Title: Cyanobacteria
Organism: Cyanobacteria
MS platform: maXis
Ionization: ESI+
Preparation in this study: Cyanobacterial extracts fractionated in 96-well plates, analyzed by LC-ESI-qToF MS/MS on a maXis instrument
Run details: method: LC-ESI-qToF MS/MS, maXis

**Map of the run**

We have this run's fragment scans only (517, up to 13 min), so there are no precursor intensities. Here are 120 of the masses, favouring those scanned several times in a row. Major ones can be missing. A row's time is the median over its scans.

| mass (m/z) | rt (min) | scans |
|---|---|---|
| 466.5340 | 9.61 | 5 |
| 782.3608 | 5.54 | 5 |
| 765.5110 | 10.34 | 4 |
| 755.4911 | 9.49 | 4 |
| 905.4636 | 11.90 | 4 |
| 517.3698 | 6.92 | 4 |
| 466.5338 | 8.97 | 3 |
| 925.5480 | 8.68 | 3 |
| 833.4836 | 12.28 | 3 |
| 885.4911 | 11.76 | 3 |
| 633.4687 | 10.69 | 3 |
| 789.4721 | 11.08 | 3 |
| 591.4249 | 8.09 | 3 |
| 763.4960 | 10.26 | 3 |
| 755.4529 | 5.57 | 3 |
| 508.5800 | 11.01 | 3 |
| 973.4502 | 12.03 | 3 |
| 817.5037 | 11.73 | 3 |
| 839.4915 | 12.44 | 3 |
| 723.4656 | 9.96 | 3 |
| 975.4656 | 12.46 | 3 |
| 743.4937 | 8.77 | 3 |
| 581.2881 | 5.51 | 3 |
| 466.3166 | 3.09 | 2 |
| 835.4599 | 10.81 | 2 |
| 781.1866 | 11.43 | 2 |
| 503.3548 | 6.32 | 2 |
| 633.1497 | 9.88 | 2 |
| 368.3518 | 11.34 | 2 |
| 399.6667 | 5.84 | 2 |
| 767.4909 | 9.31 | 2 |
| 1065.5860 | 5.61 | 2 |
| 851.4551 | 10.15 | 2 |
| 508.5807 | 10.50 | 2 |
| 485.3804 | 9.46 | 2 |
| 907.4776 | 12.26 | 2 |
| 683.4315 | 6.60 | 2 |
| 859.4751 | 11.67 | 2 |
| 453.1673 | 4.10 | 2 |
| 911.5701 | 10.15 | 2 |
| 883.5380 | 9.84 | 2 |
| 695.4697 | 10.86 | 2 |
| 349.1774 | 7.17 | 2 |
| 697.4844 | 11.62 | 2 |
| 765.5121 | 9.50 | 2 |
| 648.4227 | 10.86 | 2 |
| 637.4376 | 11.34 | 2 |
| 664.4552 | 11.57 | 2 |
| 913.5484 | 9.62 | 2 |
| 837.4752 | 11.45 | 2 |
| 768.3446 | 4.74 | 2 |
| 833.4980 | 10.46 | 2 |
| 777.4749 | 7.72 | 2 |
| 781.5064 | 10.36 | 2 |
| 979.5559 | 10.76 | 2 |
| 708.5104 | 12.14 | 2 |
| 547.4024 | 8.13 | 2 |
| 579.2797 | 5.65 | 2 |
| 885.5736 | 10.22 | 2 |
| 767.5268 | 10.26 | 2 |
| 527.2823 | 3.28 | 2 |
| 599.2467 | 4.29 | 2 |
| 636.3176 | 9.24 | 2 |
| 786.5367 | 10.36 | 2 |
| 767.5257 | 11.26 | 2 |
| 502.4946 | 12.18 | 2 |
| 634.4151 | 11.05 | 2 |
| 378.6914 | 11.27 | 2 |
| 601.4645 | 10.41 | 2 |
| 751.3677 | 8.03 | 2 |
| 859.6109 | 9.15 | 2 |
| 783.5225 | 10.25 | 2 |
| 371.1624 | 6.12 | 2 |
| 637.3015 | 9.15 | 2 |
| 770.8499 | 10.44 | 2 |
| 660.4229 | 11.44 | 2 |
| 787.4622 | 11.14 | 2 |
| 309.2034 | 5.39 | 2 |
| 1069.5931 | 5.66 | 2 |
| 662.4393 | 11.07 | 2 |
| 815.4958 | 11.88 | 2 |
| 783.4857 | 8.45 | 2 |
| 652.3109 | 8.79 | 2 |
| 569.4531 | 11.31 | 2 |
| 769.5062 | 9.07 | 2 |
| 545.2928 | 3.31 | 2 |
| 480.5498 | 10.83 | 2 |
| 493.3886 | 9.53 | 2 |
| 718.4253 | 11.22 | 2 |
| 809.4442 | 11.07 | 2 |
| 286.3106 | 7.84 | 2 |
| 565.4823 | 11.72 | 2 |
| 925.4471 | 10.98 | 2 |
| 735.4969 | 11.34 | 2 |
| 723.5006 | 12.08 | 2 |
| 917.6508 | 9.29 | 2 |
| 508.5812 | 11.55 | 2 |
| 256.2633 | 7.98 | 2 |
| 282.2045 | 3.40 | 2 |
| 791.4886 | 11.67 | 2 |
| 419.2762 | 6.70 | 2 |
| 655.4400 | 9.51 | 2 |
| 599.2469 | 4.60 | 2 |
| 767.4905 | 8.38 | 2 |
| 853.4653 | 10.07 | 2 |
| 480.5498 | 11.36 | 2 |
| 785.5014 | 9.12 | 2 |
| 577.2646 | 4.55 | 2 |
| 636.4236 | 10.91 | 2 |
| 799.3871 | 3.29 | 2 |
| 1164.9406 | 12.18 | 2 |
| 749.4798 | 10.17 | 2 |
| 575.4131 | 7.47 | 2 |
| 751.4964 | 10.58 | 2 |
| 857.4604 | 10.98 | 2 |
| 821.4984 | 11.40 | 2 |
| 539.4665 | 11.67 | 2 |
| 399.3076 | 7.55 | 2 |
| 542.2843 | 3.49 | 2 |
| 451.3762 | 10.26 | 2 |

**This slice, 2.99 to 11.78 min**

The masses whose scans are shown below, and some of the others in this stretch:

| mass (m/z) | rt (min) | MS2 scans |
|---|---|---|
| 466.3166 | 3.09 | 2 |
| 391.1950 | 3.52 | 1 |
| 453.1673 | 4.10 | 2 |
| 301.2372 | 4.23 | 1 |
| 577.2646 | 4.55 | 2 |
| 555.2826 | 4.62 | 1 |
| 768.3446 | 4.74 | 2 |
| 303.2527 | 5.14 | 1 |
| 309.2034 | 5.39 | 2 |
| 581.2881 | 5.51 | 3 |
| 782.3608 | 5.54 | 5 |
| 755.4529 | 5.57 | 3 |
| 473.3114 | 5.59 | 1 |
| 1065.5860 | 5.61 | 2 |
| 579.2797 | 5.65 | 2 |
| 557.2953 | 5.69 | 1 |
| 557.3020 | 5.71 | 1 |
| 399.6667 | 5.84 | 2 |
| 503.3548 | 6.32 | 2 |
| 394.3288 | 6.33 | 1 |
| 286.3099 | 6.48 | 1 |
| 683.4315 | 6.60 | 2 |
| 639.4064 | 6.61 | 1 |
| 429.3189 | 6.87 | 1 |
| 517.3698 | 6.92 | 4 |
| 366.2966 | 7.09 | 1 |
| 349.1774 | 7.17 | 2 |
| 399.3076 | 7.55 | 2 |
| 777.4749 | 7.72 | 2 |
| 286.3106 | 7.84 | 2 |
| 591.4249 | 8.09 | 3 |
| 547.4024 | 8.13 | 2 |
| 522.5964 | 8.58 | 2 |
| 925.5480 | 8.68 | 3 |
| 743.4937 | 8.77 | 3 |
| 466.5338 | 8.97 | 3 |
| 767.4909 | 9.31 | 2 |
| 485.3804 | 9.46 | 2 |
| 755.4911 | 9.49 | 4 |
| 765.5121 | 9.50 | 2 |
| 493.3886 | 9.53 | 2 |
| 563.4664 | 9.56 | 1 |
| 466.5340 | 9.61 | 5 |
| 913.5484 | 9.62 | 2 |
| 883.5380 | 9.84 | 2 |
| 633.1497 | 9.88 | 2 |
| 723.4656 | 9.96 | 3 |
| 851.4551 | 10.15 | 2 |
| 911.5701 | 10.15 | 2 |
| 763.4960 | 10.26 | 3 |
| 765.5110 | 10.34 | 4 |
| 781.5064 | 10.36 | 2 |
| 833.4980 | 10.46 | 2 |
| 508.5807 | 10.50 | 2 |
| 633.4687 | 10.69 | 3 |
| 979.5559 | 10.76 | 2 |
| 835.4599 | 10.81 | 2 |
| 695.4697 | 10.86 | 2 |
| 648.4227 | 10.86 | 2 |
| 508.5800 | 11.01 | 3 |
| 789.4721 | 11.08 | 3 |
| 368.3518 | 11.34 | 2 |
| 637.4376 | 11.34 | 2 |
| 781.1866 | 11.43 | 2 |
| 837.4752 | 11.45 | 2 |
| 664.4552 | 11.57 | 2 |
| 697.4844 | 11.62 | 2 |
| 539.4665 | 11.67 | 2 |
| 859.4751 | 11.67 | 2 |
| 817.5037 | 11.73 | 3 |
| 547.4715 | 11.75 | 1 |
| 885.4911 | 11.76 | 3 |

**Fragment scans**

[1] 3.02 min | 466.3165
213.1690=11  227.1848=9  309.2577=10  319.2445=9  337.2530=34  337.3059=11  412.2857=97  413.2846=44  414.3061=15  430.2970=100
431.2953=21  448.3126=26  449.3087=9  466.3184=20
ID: Tentatively glycocholic acid, CC(CCC(=O)NCC(=O)O)C1CCC2C3C(O)CC4CC(O)CCC4(C)C3CC(O)C12C (C26H43NO6, [M+H]+). Confidence 0.67. Likely class: Steroids and steroid derivatives.
Candidates for C26H43NO6 [M+H]+, with the chance of each:
  glycocholic acid, CC(CCC(=O)NCC(=O)O)C1CCC2C3C(O)CC4CC(O)CCC4(C)C3CC(O)C12C (0.67)
  CC(CCC(=O)NCC(=O)O)C1CCC2C3(O)CCC4CC(O)CCC4(C)C3CC(O)C12C (0.04)
  none of these (0.29)

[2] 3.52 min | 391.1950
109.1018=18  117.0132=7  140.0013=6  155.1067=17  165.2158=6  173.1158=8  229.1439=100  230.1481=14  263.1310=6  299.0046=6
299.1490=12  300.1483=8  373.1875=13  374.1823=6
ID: Ion formula probably C22H31O4S+. This ion alone may not settle the call. Confidence 0.58.

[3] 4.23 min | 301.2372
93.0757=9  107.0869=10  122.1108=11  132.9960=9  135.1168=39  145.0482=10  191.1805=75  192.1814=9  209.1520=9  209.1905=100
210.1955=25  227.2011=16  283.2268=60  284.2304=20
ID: Likely formula C17H32O4 ([M+H]+, ion C17H33O4+). Confidence 0.76.

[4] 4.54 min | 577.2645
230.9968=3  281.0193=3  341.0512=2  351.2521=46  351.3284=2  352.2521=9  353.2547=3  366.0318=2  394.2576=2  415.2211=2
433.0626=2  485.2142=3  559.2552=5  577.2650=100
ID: Tentatively the lipid SQMG 16:1 (C25H46O11S, [M+Na]+). This ion alone may not settle the call. Confidence 0.50.

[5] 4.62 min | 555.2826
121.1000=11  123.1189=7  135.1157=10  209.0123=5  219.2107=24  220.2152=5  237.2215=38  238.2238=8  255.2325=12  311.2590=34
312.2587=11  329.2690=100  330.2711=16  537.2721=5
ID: Elutes with scan 4, and together they fit one molecule, C25H46O11S, as [M+Na]+ there and [M+H]+ here. That would make the ion C25H47O11S+.
Candidates for C25H46O11S [M+H]+, with the chance of each:
  CCCCCCC=CCCCCCCCC(=O)OC(CO)COC1OC(CS(=O)(=O)O)C(O)C(O)C1O (0.08)
  none of these (0.92)

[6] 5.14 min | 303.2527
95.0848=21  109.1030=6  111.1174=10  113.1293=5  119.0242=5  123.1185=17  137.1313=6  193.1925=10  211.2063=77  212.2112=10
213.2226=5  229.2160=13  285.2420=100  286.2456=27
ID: Likely the lipid MG 14:0 (C17H34O4, [M+H]+). Confidence 0.88.

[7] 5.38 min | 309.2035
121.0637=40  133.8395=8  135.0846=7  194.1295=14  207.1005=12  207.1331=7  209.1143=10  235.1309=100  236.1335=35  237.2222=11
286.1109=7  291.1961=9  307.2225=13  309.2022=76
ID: Likely formula C16H30O4 ([M+Na]+, ion C16H30NaO4+). A better scan would help confirm this. Confidence 0.78.

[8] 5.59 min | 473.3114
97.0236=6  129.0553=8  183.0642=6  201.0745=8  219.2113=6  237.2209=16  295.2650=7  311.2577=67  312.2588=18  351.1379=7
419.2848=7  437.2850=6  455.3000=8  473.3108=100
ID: Ion formula probably C25H45O8+. Confidence 0.57.

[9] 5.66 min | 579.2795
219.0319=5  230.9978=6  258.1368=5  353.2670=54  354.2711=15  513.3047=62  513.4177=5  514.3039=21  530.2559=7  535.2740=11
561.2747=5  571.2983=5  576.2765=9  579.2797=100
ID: Likely formula C25H48O11S ([M+Na]+, ion C25H48NaO11S+). Confidence 0.92. Likely class: Glycerolipids. This ion alone may not settle the call.

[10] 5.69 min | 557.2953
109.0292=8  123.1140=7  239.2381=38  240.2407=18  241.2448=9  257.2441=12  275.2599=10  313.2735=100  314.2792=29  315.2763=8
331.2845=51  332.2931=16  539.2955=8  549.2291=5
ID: Comes out with scan 9, and together they fit one molecule, C25H48O11S, as [M+Na]+ there and [M+H]+ here. That would make the ion C25H49O11S+.

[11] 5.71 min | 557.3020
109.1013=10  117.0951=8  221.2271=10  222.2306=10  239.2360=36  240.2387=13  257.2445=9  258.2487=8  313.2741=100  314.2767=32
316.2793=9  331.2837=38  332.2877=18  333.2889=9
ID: Comes out with scan 9, and the two masses fit one molecule, C25H48O11S, as [M+Na]+ there and [M+H]+ here. The ion is then C25H49O11S+.

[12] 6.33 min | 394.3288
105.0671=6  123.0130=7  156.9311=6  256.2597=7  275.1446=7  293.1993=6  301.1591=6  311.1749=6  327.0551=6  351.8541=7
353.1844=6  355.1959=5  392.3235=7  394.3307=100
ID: Ion formula probably C22H45NNaO3+. This ion alone may not settle the call.

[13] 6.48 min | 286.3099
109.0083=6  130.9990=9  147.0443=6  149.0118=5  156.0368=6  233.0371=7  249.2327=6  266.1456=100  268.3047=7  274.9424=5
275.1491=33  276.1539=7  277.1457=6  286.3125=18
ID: Ion formula probably C18H40NO+. A better scan would help confirm this. Much of the strong signal is not assigned to this ion.

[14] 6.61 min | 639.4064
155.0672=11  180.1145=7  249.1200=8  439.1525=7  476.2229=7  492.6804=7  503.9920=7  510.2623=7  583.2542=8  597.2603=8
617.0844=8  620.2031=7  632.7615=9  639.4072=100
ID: Ion formula probably C33H60NaO10+. This ion alone may not settle the call.

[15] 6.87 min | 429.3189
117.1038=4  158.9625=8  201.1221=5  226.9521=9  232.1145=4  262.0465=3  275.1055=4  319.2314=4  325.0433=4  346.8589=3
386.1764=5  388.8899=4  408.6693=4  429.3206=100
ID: Ion formula probably C22H46NaO6+. This ion alone may not settle the call.

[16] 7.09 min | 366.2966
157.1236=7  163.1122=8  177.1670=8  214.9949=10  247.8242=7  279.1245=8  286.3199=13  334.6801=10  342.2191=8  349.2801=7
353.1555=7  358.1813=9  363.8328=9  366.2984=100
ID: Ion formula probably C20H41NNaO3+. This ion alone may not settle the call.

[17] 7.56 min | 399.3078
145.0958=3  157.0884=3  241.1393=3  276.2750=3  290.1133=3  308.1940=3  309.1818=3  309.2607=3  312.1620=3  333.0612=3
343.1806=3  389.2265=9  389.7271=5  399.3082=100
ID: Ion formula probably C21H44NaO5+. This ion alone may not settle the call.

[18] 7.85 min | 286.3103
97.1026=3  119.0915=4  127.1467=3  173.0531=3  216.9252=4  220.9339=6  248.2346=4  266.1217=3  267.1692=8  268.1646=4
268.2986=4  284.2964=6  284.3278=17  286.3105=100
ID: Composition C18H40NO+; not identified further. A better scan would help confirm this.

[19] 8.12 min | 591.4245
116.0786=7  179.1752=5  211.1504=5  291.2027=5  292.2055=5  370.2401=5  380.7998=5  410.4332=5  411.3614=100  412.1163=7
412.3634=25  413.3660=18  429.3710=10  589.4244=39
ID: Ion formula probably C35H59O7+. Confidence 0.67.
Candidates for C35H58O7 [M+H]+, with the chance of each:
  CCC(CCC(C)C1CCC2C3C(=O)C=C4CC(OC5OC(CO)C(O)C(O)C5O)CCC4(C)C3CCC12C)C(C)C (0.47)
  none of these (0.53)

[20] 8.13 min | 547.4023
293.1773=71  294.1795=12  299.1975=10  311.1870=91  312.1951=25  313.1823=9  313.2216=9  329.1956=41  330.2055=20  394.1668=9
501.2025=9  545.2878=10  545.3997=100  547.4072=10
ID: Ion formula probably C33H55O6+. A better scan would help confirm this. Confidence 0.72.
Candidates for C33H54O6 [M+H]+, with the chance of each:
  Tris(2-ethylhexyl)trimellitate, CCCCC(CC)COC(=O)c1ccc(C(=O)OCC(CC)CCCC)c(C(=O)OCC(CC)CCCC)c1 (0.14)
  trioctyl benzene-1,2,4-tricarboxylate, CCCCCCCCOC(=O)c1ccc(C(=O)OCCCCCCCC)c(C(=O)OCCCCCCCC)c1 (0.10)
  CCCCCC(C)COC(=O)c1ccc(C(=O)OCCC(C)CCCC)c(C(=O)OCCCCC(C)CC)c1 (0.04)
  none of these (0.72)

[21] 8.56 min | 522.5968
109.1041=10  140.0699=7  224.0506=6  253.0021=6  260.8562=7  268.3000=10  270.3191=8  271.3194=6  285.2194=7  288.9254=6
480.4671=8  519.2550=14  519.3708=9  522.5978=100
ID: Ion formula probably C36H76N+. A better scan would help confirm this.

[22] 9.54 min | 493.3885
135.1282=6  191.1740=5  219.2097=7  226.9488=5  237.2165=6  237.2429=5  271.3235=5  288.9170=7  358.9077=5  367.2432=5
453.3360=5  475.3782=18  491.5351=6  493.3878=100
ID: Ion formula probably C30H53O5+.

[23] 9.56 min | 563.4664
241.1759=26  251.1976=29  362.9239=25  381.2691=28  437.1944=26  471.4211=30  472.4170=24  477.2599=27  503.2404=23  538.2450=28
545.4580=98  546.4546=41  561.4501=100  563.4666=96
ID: Ion formula probably C35H63O5+.

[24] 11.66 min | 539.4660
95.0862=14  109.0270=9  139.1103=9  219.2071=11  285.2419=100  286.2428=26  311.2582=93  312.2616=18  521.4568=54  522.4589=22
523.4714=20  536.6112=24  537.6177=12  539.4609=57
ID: Likely formula C33H62O5 ([M+H]+, ion C33H63O5+). Confidence 0.95. Likely class: Glycerolipids.

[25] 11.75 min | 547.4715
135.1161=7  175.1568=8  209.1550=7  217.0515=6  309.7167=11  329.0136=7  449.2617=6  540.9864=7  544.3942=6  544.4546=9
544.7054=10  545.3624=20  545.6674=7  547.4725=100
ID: Composition C35H63O4+; not identified further. This ion alone may not settle the call.

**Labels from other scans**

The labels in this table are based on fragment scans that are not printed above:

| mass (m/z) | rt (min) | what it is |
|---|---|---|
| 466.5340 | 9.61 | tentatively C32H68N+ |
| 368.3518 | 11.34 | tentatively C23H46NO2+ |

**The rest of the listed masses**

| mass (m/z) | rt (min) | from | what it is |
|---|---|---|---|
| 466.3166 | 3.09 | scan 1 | tentatively glycocholic acid, C26H43NO6 [M+H]+ |
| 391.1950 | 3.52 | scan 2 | tentatively C22H31O4S+ |
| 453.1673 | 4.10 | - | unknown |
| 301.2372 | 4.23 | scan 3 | probably C17H32O4 [M+H]+ |
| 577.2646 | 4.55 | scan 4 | tentatively SQMG 16:1, C25H46O11S [M+Na]+ |
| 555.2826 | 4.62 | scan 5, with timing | probably [M+H]+ of the molecule that gives 577.2646 (tentatively SQMG 16:1) |
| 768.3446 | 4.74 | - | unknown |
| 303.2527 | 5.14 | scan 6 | likely MG 14:0, C17H34O4 [M+H]+ |
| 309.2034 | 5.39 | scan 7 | probably C16H30O4 [M+Na]+ |
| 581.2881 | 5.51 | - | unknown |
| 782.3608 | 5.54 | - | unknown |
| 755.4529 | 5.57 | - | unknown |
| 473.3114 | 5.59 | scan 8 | tentatively C25H45O8+ |
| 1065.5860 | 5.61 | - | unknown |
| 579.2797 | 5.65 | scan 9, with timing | probably [M+Na]+ of the molecule that gives 557.2953 (C25H48O11S) |
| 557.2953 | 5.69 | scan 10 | probably C25H48O11S [M+H]+ |
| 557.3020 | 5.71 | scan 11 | probably C25H48O11S [M+H]+ |
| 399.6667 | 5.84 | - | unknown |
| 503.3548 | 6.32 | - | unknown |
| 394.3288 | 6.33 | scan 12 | tentatively C22H45NNaO3+ |
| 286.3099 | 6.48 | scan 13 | tentatively C18H40NO+ (the spectrum may be mixed) |
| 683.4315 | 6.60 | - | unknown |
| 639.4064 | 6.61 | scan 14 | tentatively C33H60NaO10+ |
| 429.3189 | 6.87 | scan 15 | tentatively C22H46NaO6+ |
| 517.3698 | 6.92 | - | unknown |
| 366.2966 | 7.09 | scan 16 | tentatively C20H41NNaO3+ |
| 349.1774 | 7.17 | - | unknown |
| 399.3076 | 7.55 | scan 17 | tentatively C21H44NaO5+ |
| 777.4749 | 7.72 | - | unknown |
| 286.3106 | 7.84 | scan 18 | probably C18H40NO+ |
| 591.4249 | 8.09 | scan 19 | tentatively C35H59O7+ |
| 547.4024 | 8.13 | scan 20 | tentatively C33H55O6+ |
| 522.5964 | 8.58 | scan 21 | tentatively C36H76N+ |
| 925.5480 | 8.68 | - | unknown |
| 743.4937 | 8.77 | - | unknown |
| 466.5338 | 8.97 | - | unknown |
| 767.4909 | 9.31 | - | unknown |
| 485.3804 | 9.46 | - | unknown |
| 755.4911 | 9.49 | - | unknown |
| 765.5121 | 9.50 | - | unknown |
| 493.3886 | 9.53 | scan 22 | tentatively C30H53O5+ |
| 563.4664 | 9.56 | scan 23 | tentatively C35H63O5+ |
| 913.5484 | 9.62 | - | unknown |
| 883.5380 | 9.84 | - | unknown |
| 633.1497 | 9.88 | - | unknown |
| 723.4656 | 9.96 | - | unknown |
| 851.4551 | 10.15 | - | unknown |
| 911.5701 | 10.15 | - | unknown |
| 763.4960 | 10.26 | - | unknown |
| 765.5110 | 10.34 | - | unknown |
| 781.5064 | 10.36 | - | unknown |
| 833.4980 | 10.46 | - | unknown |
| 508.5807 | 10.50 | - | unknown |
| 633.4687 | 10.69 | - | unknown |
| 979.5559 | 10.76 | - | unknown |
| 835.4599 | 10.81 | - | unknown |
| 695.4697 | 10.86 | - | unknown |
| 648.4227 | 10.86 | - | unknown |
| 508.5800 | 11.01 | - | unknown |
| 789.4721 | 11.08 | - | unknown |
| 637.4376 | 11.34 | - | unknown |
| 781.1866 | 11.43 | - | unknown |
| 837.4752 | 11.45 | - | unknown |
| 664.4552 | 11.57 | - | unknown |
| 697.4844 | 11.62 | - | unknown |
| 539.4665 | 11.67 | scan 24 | probably C33H62O5 [M+H]+ |
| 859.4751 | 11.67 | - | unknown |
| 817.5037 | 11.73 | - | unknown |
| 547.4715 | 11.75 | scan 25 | probably C35H63O4+ |
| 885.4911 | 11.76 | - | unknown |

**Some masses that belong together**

- At 4.55 min, 2 masses probably come from one molecule, tentatively SQMG 16:1 (C25H46O11S): 577.2646 [M+Na]+ and 555.2826 [M+H]+.
- At 5.69 min, 2 masses probably come from one molecule, C25H48O11S: 557.2953 [M+H]+ and 579.2797 [M+Na]+.